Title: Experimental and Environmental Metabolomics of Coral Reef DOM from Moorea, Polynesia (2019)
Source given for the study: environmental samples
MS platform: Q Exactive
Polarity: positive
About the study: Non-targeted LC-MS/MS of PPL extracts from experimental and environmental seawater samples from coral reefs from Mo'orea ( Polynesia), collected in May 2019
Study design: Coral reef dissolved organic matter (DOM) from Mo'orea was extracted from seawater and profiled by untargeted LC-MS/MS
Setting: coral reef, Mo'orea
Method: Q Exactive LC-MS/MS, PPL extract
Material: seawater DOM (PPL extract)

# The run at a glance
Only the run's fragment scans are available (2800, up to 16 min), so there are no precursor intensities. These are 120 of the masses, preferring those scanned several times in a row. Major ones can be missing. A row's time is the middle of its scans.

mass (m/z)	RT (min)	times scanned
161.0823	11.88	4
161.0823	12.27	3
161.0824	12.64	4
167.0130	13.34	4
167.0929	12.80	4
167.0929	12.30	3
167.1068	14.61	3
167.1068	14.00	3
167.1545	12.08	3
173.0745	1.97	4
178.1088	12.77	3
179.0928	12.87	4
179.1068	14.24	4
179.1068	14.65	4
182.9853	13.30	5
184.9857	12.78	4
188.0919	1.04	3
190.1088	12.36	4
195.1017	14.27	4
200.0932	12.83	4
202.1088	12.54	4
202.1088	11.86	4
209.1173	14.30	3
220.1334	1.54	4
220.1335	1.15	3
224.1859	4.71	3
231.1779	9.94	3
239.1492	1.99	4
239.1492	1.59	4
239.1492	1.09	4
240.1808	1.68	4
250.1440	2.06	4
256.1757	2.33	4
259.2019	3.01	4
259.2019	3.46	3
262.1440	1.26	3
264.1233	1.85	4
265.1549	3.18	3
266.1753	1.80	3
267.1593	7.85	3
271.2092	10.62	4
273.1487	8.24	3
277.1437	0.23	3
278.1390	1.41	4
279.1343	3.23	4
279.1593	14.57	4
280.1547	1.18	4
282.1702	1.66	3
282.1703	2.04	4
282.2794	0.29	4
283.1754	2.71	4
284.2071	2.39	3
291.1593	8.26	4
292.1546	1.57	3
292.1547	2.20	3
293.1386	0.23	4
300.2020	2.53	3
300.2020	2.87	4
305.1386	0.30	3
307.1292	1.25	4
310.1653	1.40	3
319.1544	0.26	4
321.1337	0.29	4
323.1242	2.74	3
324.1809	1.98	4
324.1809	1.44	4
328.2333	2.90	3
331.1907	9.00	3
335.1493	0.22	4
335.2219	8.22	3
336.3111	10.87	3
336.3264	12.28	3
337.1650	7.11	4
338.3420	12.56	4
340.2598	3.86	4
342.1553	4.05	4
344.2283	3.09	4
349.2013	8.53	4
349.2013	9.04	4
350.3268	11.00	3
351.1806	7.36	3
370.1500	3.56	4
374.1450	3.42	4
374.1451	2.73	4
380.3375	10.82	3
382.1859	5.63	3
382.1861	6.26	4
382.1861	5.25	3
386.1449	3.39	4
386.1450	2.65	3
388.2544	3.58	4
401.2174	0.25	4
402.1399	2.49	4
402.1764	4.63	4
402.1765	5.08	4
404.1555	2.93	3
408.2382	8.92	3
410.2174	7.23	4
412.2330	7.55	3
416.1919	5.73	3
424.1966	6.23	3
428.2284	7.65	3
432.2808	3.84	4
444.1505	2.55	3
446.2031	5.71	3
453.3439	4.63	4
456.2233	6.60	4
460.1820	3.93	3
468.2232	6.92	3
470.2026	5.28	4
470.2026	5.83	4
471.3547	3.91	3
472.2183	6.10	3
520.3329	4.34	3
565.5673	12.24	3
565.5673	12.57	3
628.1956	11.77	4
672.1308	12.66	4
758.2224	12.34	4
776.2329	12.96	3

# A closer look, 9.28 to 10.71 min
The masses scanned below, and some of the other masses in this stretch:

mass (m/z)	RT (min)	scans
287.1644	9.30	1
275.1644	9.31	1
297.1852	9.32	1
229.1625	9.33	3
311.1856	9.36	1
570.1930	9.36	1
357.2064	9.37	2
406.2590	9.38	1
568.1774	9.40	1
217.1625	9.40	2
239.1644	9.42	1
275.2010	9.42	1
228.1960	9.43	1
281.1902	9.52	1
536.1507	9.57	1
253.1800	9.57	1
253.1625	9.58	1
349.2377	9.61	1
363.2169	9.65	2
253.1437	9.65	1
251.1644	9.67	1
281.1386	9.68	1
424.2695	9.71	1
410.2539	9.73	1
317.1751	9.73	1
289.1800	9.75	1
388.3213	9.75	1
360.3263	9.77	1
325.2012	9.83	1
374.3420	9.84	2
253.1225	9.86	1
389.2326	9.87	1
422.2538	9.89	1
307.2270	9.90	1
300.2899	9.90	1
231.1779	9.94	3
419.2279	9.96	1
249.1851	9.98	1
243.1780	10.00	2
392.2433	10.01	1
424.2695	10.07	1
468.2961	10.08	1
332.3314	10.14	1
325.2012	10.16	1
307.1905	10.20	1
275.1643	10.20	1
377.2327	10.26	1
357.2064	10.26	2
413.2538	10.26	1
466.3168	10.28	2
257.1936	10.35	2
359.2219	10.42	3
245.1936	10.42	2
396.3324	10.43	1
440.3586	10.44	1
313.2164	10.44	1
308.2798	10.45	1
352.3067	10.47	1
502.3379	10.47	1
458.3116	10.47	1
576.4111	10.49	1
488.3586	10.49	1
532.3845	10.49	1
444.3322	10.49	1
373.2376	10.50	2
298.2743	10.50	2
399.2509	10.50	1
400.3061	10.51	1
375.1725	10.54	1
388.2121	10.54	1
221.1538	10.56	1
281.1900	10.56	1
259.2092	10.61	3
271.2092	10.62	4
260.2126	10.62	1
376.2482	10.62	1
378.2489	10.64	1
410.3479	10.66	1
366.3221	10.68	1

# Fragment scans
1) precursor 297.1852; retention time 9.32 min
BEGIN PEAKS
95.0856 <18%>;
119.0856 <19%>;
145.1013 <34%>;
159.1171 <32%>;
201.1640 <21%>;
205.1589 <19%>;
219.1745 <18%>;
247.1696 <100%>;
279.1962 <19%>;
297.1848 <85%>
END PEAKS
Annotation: Composition C20H25O2+; not identified further.

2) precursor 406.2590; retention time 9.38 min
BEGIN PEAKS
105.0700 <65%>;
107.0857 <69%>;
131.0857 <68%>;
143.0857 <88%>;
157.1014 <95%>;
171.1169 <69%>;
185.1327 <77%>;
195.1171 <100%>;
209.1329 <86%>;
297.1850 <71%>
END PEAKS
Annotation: Composition C23H36NO5+; not identified further.

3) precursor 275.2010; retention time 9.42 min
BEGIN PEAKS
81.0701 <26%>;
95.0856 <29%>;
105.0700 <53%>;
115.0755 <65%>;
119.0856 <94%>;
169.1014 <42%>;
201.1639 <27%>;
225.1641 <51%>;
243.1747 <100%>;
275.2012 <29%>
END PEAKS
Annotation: Fragment formulas: 243.1747 C17H23O+, 119.0856 C9H11+, 115.0755 C6H11O2+, 105.0700 C8H9+. Composition C18H27O2+; not identified further.

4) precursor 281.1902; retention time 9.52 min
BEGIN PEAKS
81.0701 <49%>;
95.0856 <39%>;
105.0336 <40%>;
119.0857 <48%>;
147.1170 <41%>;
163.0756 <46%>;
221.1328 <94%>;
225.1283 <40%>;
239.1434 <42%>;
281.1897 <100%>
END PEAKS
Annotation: Assigned ions: 221.1328 C17H17+, 119.0857 C9H11+, 81.0701 C6H9+. Ion formula probably C20H25O+.

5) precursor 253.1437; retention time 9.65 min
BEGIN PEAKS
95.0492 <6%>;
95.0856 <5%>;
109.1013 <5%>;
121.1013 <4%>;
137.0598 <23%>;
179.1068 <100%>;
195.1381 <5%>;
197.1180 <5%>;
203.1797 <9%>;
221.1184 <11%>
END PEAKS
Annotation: Precursor loses CH4O to 221.1184. Assigned ions: 221.1184 C13H17O3+, 179.1068 C11H15O2+, 137.0598 C8H9O2+, 95.0492 C6H7O+. Likely formula C14H20O4 ([M+H]+, ion C14H21O4+).

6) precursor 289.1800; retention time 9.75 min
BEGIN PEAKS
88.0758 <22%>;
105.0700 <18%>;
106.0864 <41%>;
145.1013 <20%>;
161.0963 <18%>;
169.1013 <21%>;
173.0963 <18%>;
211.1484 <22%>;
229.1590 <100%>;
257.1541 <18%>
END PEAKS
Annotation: Peaks explained: 229.1590 C16H21O+, 211.1484 C16H19+, 169.1013 C13H13+, 145.1013 C11H13+. Composition C18H25O3+; not identified further.

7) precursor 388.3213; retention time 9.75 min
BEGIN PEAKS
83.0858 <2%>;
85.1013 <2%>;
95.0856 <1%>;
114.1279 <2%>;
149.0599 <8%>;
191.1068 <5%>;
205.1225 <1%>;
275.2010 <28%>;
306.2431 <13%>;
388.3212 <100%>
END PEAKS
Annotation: Peaks explained: 306.2431 C19H32NO2+, 275.2010 C18H27O2+. Composition C25H42NO2+; not identified further.

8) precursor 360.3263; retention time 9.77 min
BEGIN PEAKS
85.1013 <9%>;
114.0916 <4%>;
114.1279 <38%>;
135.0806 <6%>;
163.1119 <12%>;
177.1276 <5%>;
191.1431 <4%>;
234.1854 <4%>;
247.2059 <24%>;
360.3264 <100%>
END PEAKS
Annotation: Peaks explained: 247.2059 C17H27O+, 114.1279 C7H16N+. Likely formula C24H41NO ([M+H]+, ion C24H42NO+).

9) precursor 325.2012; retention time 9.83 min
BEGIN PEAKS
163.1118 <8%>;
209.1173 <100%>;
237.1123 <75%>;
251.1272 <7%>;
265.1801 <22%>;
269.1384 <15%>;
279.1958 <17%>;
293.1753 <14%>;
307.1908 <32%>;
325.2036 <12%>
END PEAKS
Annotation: Composition C18H29O5+; not identified further.

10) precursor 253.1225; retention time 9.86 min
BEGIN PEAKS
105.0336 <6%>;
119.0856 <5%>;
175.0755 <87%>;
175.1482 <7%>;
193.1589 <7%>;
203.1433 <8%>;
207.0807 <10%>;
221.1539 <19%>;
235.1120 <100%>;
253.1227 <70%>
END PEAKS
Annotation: Fragment formulas: 235.1120 C17H15O+, 207.0807 C15H11O+, 175.0755 C11H11O2+, 119.0856 C9H11+, 105.0336 C7H5O+. Likely formula C17H16O2 ([M+H]+, ion C17H17O2+).

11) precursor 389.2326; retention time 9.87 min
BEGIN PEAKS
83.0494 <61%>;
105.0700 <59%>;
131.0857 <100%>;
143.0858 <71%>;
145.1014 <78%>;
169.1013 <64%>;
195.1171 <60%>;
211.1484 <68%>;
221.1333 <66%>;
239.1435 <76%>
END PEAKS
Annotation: Fragments: 239.1435 C17H19O+, 145.1014 C11H13+, 143.0858 C11H11+, 131.0857 C10H11+. Composition C23H33O5+; not identified further.

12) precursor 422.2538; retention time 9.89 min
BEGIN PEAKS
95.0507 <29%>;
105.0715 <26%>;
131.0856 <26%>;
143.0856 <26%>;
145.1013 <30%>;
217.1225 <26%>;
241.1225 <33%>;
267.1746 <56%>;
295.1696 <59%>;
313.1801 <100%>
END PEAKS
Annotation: Assigned ions: 313.1801 C20H25O3+, 295.1696 C20H23O2+, 217.1225 C14H17O2+, 145.1013 C11H13+. Likely formula C23H32O6 ([M+NH4]+, ion C23H36NO6+).

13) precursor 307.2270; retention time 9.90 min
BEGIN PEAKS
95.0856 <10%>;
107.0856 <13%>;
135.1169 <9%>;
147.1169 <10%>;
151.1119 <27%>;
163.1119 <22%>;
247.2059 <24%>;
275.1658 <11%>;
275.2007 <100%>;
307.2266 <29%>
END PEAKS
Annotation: Peaks explained: 275.2007 C18H27O2+, 151.1119 C10H15O+. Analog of 8-[3-oxo-2-[(E)-pent-2-enyl]cyclopenten-1-yl]octanoic acid (CCC=CCC1=C(CCCCCCCC(=O)O)CCC1=O); mass difference +14.0157, +CH2. Likely C19H30O3, observed as [M+H]+. Treat the relationship as a lead only.

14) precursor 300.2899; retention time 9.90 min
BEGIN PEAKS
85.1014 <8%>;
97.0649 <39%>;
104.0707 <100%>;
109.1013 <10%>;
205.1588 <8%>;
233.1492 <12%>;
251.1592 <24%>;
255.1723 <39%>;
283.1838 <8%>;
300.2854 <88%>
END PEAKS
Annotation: Assigned product ions: 104.0707 C4H10NO2+, 97.0649 C6H9O+. Composition C18H38NO2+; not identified further.

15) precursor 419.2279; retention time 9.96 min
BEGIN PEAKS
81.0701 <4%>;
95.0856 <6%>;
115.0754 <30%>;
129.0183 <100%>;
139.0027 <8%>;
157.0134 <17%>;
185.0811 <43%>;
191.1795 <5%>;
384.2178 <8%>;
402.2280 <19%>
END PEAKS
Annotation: Fragments: 185.0811 C9H13O4+, 129.0183 C5H5O4+. Likely formula C20H34O9 ([M+H]+, ion C20H35O9+). Likely class: Carboxylic acids and derivatives.
Chance of each structure for C20H34O9 [M+H]+: CCCCOC(=O)COC(=O)CC(O)(CC(=O)OCCCC)C(=O)OCCCC, p=0.09; CCCCOC(=O)COC(=O)C(O)(CC(=O)OCCCC)CC(=O)OCCCC, p=0.07; other, p=0.84

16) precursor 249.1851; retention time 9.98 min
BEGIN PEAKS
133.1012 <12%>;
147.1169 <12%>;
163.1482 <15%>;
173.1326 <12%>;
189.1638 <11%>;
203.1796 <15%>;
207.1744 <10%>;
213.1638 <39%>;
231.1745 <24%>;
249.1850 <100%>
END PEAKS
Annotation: Peaks explained: 231.1745 C16H23O+, 213.1638 C16H21+. Likely formula C16H24O2 ([M+H]+, ion C16H25O2+).

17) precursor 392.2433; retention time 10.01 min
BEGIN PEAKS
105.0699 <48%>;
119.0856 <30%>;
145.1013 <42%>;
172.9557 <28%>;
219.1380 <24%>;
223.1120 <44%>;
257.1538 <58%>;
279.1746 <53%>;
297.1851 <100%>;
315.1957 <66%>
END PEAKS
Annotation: Assigned product ions: 315.1957 C20H27O3+, 297.1851 C20H25O2+, 257.1538 C17H21O2+. Likely formula C22H30O5 ([M+NH4]+, ion C22H34NO5+).

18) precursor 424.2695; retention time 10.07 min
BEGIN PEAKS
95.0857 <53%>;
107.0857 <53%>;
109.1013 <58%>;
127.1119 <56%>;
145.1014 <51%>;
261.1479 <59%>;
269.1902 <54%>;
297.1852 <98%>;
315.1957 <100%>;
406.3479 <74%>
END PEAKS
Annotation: Fragment formulas: 315.1957 C20H27O3+, 297.1852 C20H25O2+, 261.1479 C16H21O3+, 109.1013 C8H13+. Likely formula C23H34O6 ([M+NH4]+, ion C23H38NO6+).

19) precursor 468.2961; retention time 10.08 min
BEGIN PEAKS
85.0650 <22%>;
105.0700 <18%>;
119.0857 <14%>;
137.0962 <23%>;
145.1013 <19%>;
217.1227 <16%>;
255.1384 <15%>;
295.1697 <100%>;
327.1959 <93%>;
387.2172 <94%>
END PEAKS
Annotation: Likely formula C25H38O7 ([M+NH4]+, ion C25H42NO7+). A better scan would help confirm this.

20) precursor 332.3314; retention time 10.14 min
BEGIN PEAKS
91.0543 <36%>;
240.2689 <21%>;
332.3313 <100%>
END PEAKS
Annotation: [M]+ of C23H42N: Benzyl-dimethyl-tetradecylammonium, CCCCCCCCCCCCCC[N+](C)(C)Cc1ccccc1, or an isomer much like it. Likely class: Benzene and substituted derivatives.

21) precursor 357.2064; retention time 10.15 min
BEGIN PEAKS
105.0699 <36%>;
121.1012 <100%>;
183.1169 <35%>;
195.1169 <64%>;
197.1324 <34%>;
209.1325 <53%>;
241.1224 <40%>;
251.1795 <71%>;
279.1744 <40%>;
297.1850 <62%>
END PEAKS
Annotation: Fragments: 251.1795 C19H23+, 121.1012 C9H13+. Composition C22H29O4+; not identified further.

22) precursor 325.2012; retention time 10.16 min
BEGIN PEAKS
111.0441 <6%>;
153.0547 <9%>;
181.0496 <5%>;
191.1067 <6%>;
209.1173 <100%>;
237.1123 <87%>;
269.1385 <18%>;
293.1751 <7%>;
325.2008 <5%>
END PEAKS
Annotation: Fragments: 269.1385 C14H21O5+, 237.1123 C13H17O4+, 209.1173 C12H17O3+, 153.0547 C8H9O3+. Ion formula probably C18H29O5+.

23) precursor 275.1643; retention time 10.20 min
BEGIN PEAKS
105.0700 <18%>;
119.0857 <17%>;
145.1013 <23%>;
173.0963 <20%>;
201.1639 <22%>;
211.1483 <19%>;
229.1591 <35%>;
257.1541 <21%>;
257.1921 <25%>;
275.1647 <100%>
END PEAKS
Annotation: Assigned ions: 257.1541 C17H21O2+, 229.1591 C16H21O+, 211.1483 C16H19+, 201.1639 C15H21+, 173.0963 C12H13O+, 145.1013 C11H13+. Composition C17H23O3+; not identified further.

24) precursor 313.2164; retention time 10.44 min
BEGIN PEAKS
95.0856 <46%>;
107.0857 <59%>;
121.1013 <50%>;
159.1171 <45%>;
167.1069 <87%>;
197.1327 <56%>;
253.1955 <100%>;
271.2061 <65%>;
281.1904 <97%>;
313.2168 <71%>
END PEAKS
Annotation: Assigned ions: 281.1904 C20H25O+, 271.2061 C19H27O+, 253.1955 C19H25+, 197.1327 C15H17+, 167.1069 C10H15O2+, 107.0857 C8H11+. Composition C21H29O2+; not identified further.

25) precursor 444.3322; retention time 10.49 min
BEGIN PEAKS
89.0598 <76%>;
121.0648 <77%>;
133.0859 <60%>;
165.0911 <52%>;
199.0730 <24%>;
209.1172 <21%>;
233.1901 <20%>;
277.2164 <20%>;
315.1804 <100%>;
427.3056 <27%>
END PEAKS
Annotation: Precursor loses NH3 to 427.3056. Fragments: 315.1804 C16H27O6+, 121.0648 C8H9O+. [M+NH4]+ of C24H42O6; a weak lead is CC(C)(C)CC(C)(C)c1ccc(OCCOCCOCCOCCOCCO)cc1 or something close to it. Likely class: Benzene and substituted derivatives.
Chance of each structure for C24H42O6 [M+NH4]+: CC(C)(C)CC(C)(C)c1ccc(OCCOCCOCCOCCOCCO)cc1, p=0.35; other, p=0.65

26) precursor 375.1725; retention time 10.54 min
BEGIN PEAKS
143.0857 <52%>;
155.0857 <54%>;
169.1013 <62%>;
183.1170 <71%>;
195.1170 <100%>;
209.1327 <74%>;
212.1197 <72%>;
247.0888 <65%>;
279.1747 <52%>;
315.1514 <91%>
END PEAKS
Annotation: Precursor loses C2H4O2 to 315.1514. Likely formula C22H31ClO5 ([M+H-2H2O]+, ion C22H28ClO3+).

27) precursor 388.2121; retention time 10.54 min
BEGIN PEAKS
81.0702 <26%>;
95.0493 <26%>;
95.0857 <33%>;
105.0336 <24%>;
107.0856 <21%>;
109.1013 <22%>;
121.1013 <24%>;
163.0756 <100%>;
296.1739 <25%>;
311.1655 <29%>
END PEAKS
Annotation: Fragment formulas: 311.1655 C20H23O3+, 163.0756 C10H11O2+, 121.1013 C9H13+, 95.0857 C7H11+, 95.0493 C6H7O+, 81.0702 C6H9+. Ion formula probably C22H30NO5+.

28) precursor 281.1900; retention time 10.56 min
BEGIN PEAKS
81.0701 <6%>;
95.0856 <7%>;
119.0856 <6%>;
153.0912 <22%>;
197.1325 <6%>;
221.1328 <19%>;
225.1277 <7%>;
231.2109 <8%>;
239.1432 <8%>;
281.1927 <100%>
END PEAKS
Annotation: Precursor loses C3H6 to 239.1432, C4H8 to 225.1277. Low-mass fragments fit 119.0856 C9H11+, 95.0856 C7H11+, 81.0701 C6H9+. Formula: undetermined. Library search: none.

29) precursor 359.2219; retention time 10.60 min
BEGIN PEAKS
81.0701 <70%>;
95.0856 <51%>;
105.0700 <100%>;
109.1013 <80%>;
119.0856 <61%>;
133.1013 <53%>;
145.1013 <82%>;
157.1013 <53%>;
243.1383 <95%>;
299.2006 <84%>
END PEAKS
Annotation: Fragment formulas: 145.1013 C11H13+, 105.0700 C8H9+. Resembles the [M+H]+ spectrum of 9-hydroxy-1,4a-dimethyl-7-propan-2-yl-2,3,4,9,10,10a-hexahydrophenanthrene-1-carboxylic acid (CC(C)c1ccc2c(c1)C(O)CC1C(C)(C(=O)O)CCCC21C, m/z 317.2111); the precursor differs by +C2H2O. Ion C22H31O4+, neutral C22H30O4. The formula is firmer than the structure.

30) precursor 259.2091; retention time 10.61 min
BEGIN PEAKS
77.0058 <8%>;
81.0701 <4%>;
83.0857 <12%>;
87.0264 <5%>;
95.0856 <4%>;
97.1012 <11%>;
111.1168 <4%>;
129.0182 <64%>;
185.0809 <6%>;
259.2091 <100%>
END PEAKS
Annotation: Composition C15H31OS+; not identified further. A better scan would help confirm this.

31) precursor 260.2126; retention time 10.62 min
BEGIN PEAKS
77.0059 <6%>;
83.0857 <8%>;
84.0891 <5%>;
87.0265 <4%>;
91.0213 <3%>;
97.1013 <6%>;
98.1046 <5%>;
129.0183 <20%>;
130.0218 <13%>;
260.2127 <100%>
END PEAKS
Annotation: Ion formula probably C15H31OS+. What was isolated is the M+1 isotope of that ion.

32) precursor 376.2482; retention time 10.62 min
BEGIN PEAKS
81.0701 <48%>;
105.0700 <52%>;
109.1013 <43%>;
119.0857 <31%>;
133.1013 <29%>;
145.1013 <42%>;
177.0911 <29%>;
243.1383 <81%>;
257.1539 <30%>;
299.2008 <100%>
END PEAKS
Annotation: Peaks explained: 299.2008 C20H27O2+, 243.1383 C16H19O2+, 105.0700 C8H9+. Composition C22H34NO4+; not identified further.

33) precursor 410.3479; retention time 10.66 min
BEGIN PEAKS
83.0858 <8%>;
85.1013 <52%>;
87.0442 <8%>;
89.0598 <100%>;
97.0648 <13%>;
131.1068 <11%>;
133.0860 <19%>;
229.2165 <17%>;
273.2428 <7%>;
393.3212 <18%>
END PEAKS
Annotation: Precursor loses NH3 to 393.3212. Assigned product ions: 393.3212 C21H45O6+, 97.0648 C6H9O+, 85.1013 C6H13+. [M+NH4]+ of C21H44O6; a weak lead is 2-[2-[2-[2-(2-undecoxyethoxy)ethoxy]ethoxy]ethoxy]ethanol, CCCCCCCCCCCOCCOCCOCCOCCOCCO or something close to it. Likely class: Organooxygen compounds.

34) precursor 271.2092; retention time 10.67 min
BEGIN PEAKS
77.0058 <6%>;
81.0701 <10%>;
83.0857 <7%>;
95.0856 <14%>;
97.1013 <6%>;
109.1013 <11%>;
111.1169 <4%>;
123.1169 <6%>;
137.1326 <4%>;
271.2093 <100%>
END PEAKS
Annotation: Assigned product ions: 123.1169 C9H15+, 109.1013 C8H13+, 97.1013 C7H13+, 95.0856 C7H11+, 83.0857 C6H11+, 81.0701 C6H9+. Likely formula C16H30OS ([M+H]+, ion C16H31OS+).

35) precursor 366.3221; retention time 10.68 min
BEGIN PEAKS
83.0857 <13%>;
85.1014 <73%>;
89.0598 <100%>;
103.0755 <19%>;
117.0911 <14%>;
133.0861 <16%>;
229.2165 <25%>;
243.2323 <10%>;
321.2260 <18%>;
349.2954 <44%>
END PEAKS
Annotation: Precursor loses NH3 to 349.2954. Low-mass fragments fit 133.0861 C6H13O3+, 117.0911 C6H13O2+, 103.0755 C5H11O2+, 89.0598 C4H9O2+, 85.1014 C6H13+. Possible markers: 133.0861 (polyethylene glycol unit), 89.0598 (polyethylene glycol unit). Formula: undetermined. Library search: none.

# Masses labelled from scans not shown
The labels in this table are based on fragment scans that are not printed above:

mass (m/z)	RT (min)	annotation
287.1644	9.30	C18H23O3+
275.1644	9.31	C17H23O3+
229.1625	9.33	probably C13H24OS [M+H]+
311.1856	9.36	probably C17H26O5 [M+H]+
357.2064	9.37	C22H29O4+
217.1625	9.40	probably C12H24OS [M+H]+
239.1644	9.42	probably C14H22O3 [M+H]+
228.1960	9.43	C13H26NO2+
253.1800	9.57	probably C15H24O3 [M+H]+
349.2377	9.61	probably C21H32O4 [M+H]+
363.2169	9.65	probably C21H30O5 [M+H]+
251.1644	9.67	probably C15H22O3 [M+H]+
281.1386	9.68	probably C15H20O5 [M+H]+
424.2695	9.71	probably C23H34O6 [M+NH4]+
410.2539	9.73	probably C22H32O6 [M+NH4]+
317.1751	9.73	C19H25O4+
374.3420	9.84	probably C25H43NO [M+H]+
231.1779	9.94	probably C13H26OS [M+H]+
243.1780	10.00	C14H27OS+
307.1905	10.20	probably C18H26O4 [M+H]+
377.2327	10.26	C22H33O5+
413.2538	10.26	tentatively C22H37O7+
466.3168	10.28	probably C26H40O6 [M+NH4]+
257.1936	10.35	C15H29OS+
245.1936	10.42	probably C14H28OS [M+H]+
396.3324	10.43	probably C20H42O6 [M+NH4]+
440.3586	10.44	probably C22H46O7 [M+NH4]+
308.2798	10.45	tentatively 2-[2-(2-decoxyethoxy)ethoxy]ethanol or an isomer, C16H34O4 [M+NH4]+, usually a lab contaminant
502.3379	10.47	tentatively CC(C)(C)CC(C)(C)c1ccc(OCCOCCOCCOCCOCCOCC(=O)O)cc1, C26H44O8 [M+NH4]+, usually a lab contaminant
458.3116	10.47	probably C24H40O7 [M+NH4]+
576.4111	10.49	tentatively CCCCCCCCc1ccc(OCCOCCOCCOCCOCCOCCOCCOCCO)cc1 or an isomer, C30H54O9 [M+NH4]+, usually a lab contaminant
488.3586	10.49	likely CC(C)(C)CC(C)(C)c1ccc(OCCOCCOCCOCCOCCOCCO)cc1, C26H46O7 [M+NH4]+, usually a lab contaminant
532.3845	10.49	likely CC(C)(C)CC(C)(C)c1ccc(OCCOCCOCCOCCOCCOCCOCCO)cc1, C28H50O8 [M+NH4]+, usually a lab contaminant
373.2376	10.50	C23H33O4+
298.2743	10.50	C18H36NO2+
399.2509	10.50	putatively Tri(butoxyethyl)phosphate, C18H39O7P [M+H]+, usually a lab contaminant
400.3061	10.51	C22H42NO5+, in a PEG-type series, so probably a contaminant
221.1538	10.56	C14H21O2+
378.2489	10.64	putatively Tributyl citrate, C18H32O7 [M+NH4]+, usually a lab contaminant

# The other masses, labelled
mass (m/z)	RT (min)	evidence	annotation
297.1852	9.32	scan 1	C20H25O2+
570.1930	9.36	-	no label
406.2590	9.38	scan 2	C23H36NO5+
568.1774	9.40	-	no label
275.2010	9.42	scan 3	C18H27O2+
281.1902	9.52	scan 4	tentatively C20H25O+
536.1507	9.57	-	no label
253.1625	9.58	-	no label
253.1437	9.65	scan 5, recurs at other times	probably C14H20O4 [M+H]+ (perhaps background, or a peak's tail)
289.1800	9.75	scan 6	C18H25O3+
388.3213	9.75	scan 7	C25H42NO2+
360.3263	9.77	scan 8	probably C24H41NO [M+H]+
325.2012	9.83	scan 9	C18H29O5+
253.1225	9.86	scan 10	probably C17H16O2 [M+H]+
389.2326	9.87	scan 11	C23H33O5+
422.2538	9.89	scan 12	probably C23H32O6 [M+NH4]+
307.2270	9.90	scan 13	probably C19H30O3 [M+H]+
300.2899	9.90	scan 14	C18H38NO2+
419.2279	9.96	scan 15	probably C20H34O9 [M+H]+
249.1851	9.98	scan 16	probably C16H24O2 [M+H]+
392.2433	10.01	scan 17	probably C22H30O5 [M+NH4]+
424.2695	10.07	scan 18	probably C23H34O6 [M+NH4]+
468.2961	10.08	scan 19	probably C25H38O7 [M+NH4]+
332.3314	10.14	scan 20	Benzyl-dimethyl-tetradecylammonium or an isomer, C23H42N [M]+, usually a lab contaminant
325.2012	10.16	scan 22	tentatively C18H29O5+
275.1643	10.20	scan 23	C17H23O3+
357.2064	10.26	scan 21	C22H29O4+
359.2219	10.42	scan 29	probably C22H30O4 [M+H]+
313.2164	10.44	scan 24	C21H29O2+
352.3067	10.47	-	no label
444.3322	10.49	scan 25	tentatively CC(C)(C)CC(C)(C)c1ccc(OCCOCCOCCOCCOCCO)cc1 or an isomer, C24H42O6 [M+NH4]+, usually a lab contaminant
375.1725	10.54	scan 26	probably C22H31ClO5 [M+H-2H2O]+
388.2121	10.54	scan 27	tentatively C22H30NO5+
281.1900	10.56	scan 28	no label
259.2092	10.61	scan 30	probably C15H31OS+
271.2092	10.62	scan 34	probably C16H30OS [M+H]+
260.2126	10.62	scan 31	perhaps an isotope peak of C15H31OS+
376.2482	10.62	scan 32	C22H34NO4+
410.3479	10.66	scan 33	tentatively 2-[2-[2-[2-(2-undecoxyethoxy)ethoxy]ethoxy]ethoxy]ethanol or an isomer, C21H44O6 [M+NH4]+, usually a lab contaminant
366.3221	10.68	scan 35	no label